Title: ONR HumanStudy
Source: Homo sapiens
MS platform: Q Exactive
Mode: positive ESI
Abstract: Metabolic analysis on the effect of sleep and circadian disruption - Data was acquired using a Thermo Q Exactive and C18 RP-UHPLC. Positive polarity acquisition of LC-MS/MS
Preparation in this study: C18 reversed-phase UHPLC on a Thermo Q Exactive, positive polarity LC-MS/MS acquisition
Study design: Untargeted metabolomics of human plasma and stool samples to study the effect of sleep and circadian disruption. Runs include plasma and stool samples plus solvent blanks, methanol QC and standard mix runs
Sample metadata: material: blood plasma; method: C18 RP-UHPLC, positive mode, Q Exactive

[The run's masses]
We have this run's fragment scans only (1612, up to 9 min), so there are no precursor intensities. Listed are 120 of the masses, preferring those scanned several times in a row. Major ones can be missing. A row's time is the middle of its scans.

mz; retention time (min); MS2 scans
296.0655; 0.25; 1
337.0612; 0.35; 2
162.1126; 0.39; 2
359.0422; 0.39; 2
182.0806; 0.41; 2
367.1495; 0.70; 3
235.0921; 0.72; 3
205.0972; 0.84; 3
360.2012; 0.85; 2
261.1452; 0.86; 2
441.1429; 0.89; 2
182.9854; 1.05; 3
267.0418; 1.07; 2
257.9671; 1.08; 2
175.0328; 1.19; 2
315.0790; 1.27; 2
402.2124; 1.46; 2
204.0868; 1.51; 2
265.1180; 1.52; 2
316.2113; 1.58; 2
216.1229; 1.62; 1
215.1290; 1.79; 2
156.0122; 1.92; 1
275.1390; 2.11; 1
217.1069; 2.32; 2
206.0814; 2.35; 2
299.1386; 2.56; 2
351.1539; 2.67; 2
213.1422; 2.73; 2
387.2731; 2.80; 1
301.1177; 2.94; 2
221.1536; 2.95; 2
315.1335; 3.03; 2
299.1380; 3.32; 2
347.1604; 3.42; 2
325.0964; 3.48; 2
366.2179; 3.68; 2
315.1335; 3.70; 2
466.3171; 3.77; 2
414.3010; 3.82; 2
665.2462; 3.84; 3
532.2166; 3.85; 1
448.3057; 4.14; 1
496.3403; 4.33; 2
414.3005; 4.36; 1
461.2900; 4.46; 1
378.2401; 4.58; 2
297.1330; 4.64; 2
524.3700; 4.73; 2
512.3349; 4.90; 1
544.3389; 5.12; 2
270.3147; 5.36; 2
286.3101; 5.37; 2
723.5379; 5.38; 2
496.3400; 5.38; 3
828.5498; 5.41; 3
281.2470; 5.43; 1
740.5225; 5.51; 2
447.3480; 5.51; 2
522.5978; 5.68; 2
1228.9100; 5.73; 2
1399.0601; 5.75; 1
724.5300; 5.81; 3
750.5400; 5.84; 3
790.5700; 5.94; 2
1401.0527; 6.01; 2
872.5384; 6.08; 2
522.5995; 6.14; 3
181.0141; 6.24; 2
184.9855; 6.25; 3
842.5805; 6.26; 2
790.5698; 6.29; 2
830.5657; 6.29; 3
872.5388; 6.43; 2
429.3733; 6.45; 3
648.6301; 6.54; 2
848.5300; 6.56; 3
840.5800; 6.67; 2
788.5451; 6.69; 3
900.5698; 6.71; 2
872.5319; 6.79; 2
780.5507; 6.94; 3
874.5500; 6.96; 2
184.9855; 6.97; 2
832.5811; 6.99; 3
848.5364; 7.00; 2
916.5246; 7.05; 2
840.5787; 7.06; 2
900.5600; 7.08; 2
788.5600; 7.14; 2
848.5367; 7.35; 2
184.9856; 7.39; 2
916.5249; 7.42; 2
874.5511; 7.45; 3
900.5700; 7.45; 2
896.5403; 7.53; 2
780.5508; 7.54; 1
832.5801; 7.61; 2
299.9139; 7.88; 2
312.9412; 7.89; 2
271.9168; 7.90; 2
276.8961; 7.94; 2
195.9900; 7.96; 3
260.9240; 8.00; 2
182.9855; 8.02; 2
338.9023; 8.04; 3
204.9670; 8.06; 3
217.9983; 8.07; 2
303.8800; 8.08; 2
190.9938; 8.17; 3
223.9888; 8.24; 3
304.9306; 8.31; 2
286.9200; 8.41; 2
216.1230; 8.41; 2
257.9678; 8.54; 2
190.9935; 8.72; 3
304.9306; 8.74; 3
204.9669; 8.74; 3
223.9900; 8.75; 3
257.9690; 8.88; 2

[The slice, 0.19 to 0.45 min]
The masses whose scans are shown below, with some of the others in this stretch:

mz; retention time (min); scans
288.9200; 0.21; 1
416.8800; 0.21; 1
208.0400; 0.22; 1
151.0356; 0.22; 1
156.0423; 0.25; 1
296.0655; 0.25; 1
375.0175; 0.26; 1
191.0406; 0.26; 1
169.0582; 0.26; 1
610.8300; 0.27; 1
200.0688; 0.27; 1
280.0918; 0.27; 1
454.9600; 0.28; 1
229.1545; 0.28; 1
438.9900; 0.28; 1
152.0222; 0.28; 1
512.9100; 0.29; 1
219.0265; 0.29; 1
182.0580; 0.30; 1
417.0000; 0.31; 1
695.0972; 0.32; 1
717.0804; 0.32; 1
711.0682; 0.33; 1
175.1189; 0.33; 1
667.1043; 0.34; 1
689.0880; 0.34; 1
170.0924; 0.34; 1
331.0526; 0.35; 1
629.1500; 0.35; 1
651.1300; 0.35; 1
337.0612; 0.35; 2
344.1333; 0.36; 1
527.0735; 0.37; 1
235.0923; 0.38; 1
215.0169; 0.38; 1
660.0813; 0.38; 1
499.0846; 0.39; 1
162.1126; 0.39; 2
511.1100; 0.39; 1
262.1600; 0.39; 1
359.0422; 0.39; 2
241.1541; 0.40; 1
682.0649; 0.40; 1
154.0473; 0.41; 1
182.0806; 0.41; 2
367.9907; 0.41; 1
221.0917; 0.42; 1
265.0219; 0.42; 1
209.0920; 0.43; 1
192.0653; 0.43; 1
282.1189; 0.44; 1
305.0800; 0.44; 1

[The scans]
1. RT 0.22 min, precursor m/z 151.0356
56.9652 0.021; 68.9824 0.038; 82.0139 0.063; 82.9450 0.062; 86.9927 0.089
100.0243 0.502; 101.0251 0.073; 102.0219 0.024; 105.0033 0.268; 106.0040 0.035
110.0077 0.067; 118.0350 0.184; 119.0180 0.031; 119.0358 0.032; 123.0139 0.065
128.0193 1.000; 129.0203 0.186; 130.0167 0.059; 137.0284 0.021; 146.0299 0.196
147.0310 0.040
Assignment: Reads as magnesium adduct ion (MgC5H7N2O2+). Estimated probability 0.79.

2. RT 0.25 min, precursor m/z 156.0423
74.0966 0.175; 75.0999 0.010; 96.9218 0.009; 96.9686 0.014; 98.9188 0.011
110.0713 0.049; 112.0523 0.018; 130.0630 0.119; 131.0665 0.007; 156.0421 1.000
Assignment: Neutral losses: CO2 to 112.0523.

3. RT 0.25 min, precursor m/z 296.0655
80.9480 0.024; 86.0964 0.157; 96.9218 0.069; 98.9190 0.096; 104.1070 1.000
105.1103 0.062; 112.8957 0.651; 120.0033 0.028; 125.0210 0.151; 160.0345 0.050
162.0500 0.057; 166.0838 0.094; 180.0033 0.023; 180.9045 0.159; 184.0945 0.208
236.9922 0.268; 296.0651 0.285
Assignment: [M+K]+ of C8H20NO6P, probably Glycero-3-phosphocholine, C[N+](C)(C)CCOP(=O)([O-])OCC(O)CO. Estimated probability 0.88. Likely class: Glycerophospholipids. This scan alone may not settle the call.
Peak assignments:
m/z 86.0964 C5H12N+
m/z 104.1070 C5H14NO+ choline
m/z 236.9922 C5H11KO6P+ (piece *CCOP(=O)([O-])OCC(O)CO)
m/z 296.0651 C8H20KNO6P+ precursor
Candidates for C8H20NO6P [M+K]+, with the chance of each:
Glycero-3-phosphocholine, C[N+](C)(C)CCOP(=O)([O-])OCC(O)CO 0.88
something else 0.12

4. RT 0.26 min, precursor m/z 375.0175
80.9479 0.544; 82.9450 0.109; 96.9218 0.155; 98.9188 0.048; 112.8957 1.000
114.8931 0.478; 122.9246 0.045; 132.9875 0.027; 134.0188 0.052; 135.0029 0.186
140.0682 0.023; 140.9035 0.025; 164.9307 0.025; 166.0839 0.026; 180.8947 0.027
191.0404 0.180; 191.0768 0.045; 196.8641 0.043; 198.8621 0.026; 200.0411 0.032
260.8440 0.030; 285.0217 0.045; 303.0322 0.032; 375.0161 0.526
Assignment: Reads as inorganic or metal-containing ion. Estimated probability 0.80.

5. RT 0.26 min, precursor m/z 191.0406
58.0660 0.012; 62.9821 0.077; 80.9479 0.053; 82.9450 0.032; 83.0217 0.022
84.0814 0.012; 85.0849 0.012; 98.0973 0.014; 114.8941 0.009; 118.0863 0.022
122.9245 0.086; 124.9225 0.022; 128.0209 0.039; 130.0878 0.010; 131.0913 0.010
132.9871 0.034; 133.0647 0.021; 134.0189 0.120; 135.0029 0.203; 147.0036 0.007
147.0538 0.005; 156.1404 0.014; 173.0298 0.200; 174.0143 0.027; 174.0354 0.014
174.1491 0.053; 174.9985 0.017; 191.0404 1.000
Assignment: Neutral losses: NH3 to 174.0143, H2O to 173.0298.

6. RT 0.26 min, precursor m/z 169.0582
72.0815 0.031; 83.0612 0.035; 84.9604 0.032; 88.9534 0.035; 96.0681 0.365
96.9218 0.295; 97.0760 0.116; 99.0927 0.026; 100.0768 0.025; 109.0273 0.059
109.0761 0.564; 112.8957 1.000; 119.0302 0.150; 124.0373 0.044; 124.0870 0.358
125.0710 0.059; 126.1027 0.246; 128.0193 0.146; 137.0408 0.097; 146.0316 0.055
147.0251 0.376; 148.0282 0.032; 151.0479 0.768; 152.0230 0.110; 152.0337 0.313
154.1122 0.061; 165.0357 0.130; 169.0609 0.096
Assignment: Ion formula C5H10N2NaO3+; adduct and structure open. Some main peaks are unassigned, so the spectrum may be mixed.

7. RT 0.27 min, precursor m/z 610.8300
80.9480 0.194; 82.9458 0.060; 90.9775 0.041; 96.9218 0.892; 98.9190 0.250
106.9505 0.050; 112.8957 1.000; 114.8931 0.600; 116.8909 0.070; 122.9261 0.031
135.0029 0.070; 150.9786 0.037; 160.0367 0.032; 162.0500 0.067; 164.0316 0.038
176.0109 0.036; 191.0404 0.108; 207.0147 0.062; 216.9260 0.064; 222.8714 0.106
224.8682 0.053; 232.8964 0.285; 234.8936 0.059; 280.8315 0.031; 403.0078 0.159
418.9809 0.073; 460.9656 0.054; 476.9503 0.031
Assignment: Reads as inorganic or metal-containing ion. Estimated probability 0.80.

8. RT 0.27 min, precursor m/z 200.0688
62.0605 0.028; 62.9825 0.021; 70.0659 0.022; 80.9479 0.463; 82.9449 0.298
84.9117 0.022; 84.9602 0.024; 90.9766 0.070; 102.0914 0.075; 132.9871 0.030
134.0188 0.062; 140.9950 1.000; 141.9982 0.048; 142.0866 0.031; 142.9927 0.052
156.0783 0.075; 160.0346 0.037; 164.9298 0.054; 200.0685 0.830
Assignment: Ion C7H15KNO3+, likely [M+K]+ of C7H15NO3; structure open. Another ion of the same compound would help confirm this. Estimated probability 0.84.
Peak assignments:
m/z 102.0914 C5H12NO+ (loss of C2H3KO2)
m/z 140.9950 C4H6KO3+ (loss of C3H9N)
m/z 156.0783 C6H15KNO+ (loss of CO2)
m/z 200.0685 C7H15KNO3+ precursor

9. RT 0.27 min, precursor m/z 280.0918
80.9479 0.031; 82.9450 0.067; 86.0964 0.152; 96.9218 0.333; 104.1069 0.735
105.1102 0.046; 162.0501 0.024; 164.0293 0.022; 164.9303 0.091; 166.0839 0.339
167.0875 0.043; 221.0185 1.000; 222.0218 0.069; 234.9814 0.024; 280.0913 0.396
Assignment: Elutes with scan 3, and the two masses fit one molecule, C8H20NO6P, as [M+K]+ there and [M+Na]+ here. Best structure, with high confidence: Glycero-3-phosphocholine, C[N+](C)(C)CCOP(=O)([O-])OCC(O)CO (C8H20NO6P, [M+Na]+). Estimated probability 0.93.
Peak assignments:
m/z 86.0964 C5H12N+
m/z 104.1069 C5H14NO+ choline
m/z 221.0185 C5H11NaO6P+ (piece *CCOP(=O)([O-])OCC(O)CO)
m/z 280.0913 C8H20NNaO6P+ precursor
Candidates for C8H20NO6P [M+Na]+, with the chance of each:
Glycero-3-phosphocholine, C[N+](C)(C)CCOP(=O)([O-])OCC(O)CO 0.93
something else 0.07

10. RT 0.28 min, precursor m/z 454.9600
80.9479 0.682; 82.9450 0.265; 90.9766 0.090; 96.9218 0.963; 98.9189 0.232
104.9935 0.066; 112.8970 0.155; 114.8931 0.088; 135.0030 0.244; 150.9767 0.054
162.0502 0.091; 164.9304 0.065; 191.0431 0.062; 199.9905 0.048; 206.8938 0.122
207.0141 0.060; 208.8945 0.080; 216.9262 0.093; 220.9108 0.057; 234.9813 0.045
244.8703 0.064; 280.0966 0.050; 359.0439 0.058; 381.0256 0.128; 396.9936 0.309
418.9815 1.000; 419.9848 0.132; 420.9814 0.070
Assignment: Reads as inorganic or metal-containing ion. Estimated probability 0.80.

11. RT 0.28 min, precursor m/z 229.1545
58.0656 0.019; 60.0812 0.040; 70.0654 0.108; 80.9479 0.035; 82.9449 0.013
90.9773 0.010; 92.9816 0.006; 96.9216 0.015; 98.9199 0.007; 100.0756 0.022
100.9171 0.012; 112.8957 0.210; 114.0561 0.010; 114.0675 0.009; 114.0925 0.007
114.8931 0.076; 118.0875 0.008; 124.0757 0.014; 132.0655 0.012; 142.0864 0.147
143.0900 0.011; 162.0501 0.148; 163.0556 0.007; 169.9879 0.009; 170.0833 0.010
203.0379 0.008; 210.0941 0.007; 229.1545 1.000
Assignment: Ion formula C11H21N2O3+; adduct and structure open. This scan alone may not settle the call.

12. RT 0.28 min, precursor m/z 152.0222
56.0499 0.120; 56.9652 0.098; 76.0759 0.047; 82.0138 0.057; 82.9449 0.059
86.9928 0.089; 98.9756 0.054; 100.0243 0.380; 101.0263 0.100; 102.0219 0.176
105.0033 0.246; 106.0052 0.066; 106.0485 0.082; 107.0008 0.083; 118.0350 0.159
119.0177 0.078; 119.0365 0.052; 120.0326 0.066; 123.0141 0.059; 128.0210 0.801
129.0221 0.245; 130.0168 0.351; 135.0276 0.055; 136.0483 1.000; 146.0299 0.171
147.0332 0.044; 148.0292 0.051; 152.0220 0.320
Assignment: Neutral losses: H2S to 118.0350.

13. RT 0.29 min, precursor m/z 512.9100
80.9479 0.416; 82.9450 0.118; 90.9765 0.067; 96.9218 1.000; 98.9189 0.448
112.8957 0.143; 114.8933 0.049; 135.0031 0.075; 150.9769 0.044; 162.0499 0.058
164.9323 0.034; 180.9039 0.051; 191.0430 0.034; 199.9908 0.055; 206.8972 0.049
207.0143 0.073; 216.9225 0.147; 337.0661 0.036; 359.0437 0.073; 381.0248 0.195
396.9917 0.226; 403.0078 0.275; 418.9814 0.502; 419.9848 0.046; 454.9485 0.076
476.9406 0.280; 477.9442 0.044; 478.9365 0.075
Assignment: Reads as inorganic or metal-containing ion. Estimated probability 0.80.

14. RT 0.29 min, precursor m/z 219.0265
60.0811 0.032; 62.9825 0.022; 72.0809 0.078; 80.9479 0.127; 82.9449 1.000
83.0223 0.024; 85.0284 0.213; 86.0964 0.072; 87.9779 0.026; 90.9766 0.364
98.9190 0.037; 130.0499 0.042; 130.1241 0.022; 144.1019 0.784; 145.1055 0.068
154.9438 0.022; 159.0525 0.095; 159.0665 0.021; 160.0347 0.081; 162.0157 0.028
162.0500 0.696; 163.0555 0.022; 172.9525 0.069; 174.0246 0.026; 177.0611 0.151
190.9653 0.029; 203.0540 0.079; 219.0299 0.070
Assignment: Small ions: 85.0284 C4H5O2+.

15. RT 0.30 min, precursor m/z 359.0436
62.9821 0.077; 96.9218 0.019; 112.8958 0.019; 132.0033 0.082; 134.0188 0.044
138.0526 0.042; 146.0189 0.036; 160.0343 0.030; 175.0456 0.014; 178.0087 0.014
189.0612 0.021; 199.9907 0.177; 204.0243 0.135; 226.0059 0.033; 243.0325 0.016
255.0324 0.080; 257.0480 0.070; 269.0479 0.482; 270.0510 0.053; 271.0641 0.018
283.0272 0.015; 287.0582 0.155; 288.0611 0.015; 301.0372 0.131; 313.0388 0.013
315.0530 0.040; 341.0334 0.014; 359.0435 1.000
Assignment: Formula candidates: C15H11N4O5S+, score 0.11.

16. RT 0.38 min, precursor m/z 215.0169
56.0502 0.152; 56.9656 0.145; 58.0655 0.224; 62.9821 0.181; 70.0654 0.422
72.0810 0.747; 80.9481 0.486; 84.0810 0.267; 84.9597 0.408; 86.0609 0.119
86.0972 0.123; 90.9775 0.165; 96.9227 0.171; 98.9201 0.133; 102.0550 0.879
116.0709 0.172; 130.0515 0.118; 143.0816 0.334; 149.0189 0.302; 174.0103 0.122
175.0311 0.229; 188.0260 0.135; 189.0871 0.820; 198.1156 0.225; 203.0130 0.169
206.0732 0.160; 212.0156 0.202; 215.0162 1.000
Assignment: Not annotated.

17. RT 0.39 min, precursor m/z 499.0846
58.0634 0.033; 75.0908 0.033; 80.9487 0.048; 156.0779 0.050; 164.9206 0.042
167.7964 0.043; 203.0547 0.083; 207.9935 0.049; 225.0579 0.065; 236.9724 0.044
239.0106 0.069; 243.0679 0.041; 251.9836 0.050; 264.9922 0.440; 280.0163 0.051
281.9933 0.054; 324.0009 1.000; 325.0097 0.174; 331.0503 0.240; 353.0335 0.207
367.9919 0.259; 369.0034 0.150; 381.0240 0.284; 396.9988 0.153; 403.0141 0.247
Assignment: Reads as iron adduct ion (FeC16H29NO11S+). Estimated probability 0.56.

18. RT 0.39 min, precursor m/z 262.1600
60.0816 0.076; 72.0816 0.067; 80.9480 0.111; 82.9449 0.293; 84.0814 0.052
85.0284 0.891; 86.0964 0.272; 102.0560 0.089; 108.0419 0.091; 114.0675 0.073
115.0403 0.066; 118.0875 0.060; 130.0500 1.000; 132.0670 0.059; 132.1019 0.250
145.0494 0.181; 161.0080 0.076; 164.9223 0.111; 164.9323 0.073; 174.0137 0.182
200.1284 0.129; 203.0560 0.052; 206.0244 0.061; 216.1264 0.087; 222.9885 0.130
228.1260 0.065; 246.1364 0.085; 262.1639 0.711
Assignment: Small ions: 86.0964 C5H12N+, 85.0284 C4H5O2+, 84.0814 C5H10N+, 72.0816 C4H10N+, 60.0816 C3H10N+.

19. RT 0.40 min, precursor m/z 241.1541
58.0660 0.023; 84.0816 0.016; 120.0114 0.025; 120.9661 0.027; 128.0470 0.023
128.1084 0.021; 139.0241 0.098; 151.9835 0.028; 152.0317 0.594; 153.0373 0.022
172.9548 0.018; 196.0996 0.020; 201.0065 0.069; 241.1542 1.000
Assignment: Ion formula probably C12H21N2O3+. The call may need more than this one scan.

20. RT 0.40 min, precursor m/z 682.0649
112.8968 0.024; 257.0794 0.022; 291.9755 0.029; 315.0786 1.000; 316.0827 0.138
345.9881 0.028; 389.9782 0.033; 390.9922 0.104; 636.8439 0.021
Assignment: Formula candidates: C28H21NNaO18+, score 0.14.

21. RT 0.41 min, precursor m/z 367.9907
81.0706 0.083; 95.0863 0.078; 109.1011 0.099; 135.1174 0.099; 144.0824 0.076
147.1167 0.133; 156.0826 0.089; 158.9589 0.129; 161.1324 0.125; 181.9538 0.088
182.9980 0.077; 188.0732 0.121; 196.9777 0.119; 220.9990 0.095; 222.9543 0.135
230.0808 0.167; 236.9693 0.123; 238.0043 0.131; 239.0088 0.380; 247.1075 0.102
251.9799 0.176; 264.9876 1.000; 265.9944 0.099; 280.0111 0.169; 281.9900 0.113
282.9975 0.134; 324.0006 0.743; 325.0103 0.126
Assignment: Reads as metal adduct ion. Estimated probability 0.78.

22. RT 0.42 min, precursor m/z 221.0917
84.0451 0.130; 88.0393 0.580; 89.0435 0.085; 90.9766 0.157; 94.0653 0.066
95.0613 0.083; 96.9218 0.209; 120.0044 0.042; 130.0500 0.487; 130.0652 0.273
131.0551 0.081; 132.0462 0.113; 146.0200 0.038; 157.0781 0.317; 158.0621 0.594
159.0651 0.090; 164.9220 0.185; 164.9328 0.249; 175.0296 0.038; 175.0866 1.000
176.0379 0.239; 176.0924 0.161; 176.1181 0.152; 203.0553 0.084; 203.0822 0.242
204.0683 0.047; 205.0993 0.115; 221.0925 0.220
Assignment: Ion C11H13N2O3+, likely [M+H]+ of C11H12N2O3; structure open. This scan alone may not settle the call. Estimated probability 0.89.
Peak assignments:
m/z 84.0451 C4H6NO+
m/z 88.0393 C3H6NO2+
m/z 94.0653 C6H8N+
m/z 95.0613 C5H7N2+
m/z 130.0500 C5H8NO3+ (loss of C6H5N)
m/z 130.0652 C9H8N+ (loss of C2H5NO3)
m/z 175.0866 C10H11N2O+ (loss of CH2O2)
m/z 203.0822 C11H11N2O2+ (loss of H2O)
m/z 221.0925 C11H13N2O3+ precursor
Candidates for C11H12N2O3 [M+H]+, with the chance of each:
Oxindolylalanine, NC(CC1C(=O)Nc2ccccc21)C(=O)O 0.38
O=CC1CC2(O)c3ccccc3NC2(O)N1 0.06
2-amino-3-(3-hydroxyindol-3-yl)propanoic acid, NC(CC1(O)C=Nc2ccccc21)C(=O)O 0.03
O=C(O)C1CC2(O)c3ccccc3NC2N1 0.03
something else 0.50

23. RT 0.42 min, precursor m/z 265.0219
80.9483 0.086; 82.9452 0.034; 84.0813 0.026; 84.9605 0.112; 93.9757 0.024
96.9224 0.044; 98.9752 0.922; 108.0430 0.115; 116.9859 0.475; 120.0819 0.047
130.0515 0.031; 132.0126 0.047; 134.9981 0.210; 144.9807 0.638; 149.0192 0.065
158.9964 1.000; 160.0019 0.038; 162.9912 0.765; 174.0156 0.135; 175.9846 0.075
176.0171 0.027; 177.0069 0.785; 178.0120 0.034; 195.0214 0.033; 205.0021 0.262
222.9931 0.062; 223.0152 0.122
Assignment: Reads as calcium adduct ion (CaC5H14O8Na+). Estimated probability 0.74.

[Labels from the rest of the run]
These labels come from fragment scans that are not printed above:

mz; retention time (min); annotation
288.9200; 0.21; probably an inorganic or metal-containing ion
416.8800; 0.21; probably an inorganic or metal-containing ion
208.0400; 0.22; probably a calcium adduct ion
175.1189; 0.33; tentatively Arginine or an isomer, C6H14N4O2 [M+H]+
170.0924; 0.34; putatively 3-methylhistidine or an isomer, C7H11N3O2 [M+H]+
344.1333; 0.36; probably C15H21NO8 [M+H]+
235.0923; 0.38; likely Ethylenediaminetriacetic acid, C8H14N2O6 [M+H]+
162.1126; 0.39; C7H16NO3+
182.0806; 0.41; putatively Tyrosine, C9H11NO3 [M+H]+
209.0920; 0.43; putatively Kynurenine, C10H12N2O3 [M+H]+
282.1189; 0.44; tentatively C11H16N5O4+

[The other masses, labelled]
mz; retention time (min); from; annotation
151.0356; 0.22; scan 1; probably a magnesium adduct ion
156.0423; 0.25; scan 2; unknown
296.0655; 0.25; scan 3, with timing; probably [M+K]+ of the molecule that gives 280.0918 (Glycero-3-phosphocholine)
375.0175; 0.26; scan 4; probably an inorganic or metal-containing ion
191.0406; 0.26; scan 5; unknown
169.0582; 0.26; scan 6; probably C5H10N2NaO3+ (the spectrum may be mixed)
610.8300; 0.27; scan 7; probably an inorganic or metal-containing ion
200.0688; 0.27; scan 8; probably C7H15NO3 [M+K]+
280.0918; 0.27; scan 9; Glycero-3-phosphocholine, C8H20NO6P [M+Na]+
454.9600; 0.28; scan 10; probably an inorganic or metal-containing ion
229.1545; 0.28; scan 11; probably C11H21N2O3+
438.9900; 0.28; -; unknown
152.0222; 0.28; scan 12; unknown
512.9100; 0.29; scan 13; probably an inorganic or metal-containing ion
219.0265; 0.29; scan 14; unknown
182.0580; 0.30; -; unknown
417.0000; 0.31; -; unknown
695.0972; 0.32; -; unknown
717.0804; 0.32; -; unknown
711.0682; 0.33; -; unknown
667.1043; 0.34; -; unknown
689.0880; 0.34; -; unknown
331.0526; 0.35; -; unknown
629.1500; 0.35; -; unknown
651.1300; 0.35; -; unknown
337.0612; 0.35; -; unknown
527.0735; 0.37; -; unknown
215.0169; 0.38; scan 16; unknown
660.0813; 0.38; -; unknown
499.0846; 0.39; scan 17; probably an iron adduct ion
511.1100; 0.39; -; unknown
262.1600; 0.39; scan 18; unknown
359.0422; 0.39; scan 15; unknown
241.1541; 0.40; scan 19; tentatively C12H21N2O3+
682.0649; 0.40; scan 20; unknown
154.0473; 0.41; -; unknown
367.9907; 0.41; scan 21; probably a metal adduct ion
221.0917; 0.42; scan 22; probably C11H12N2O3 [M+H]+
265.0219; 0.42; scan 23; probably a calcium adduct ion
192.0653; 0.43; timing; probably [M+H-NH3]+ of the molecule that gives 209.0920 (putatively Kynurenine)
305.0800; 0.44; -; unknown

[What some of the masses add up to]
- At 0.27 min, 2 masses probably come from one molecule, Glycero-3-phosphocholine (C8H20NO6P): 280.0918 [M+Na]+ and 296.0655 [M+K]+.
- At 0.43 min, 2 masses probably come from one molecule, putatively Kynurenine (C10H12N2O3): 209.0920 [M+H]+ and 192.0653 [M+H-NH3]+.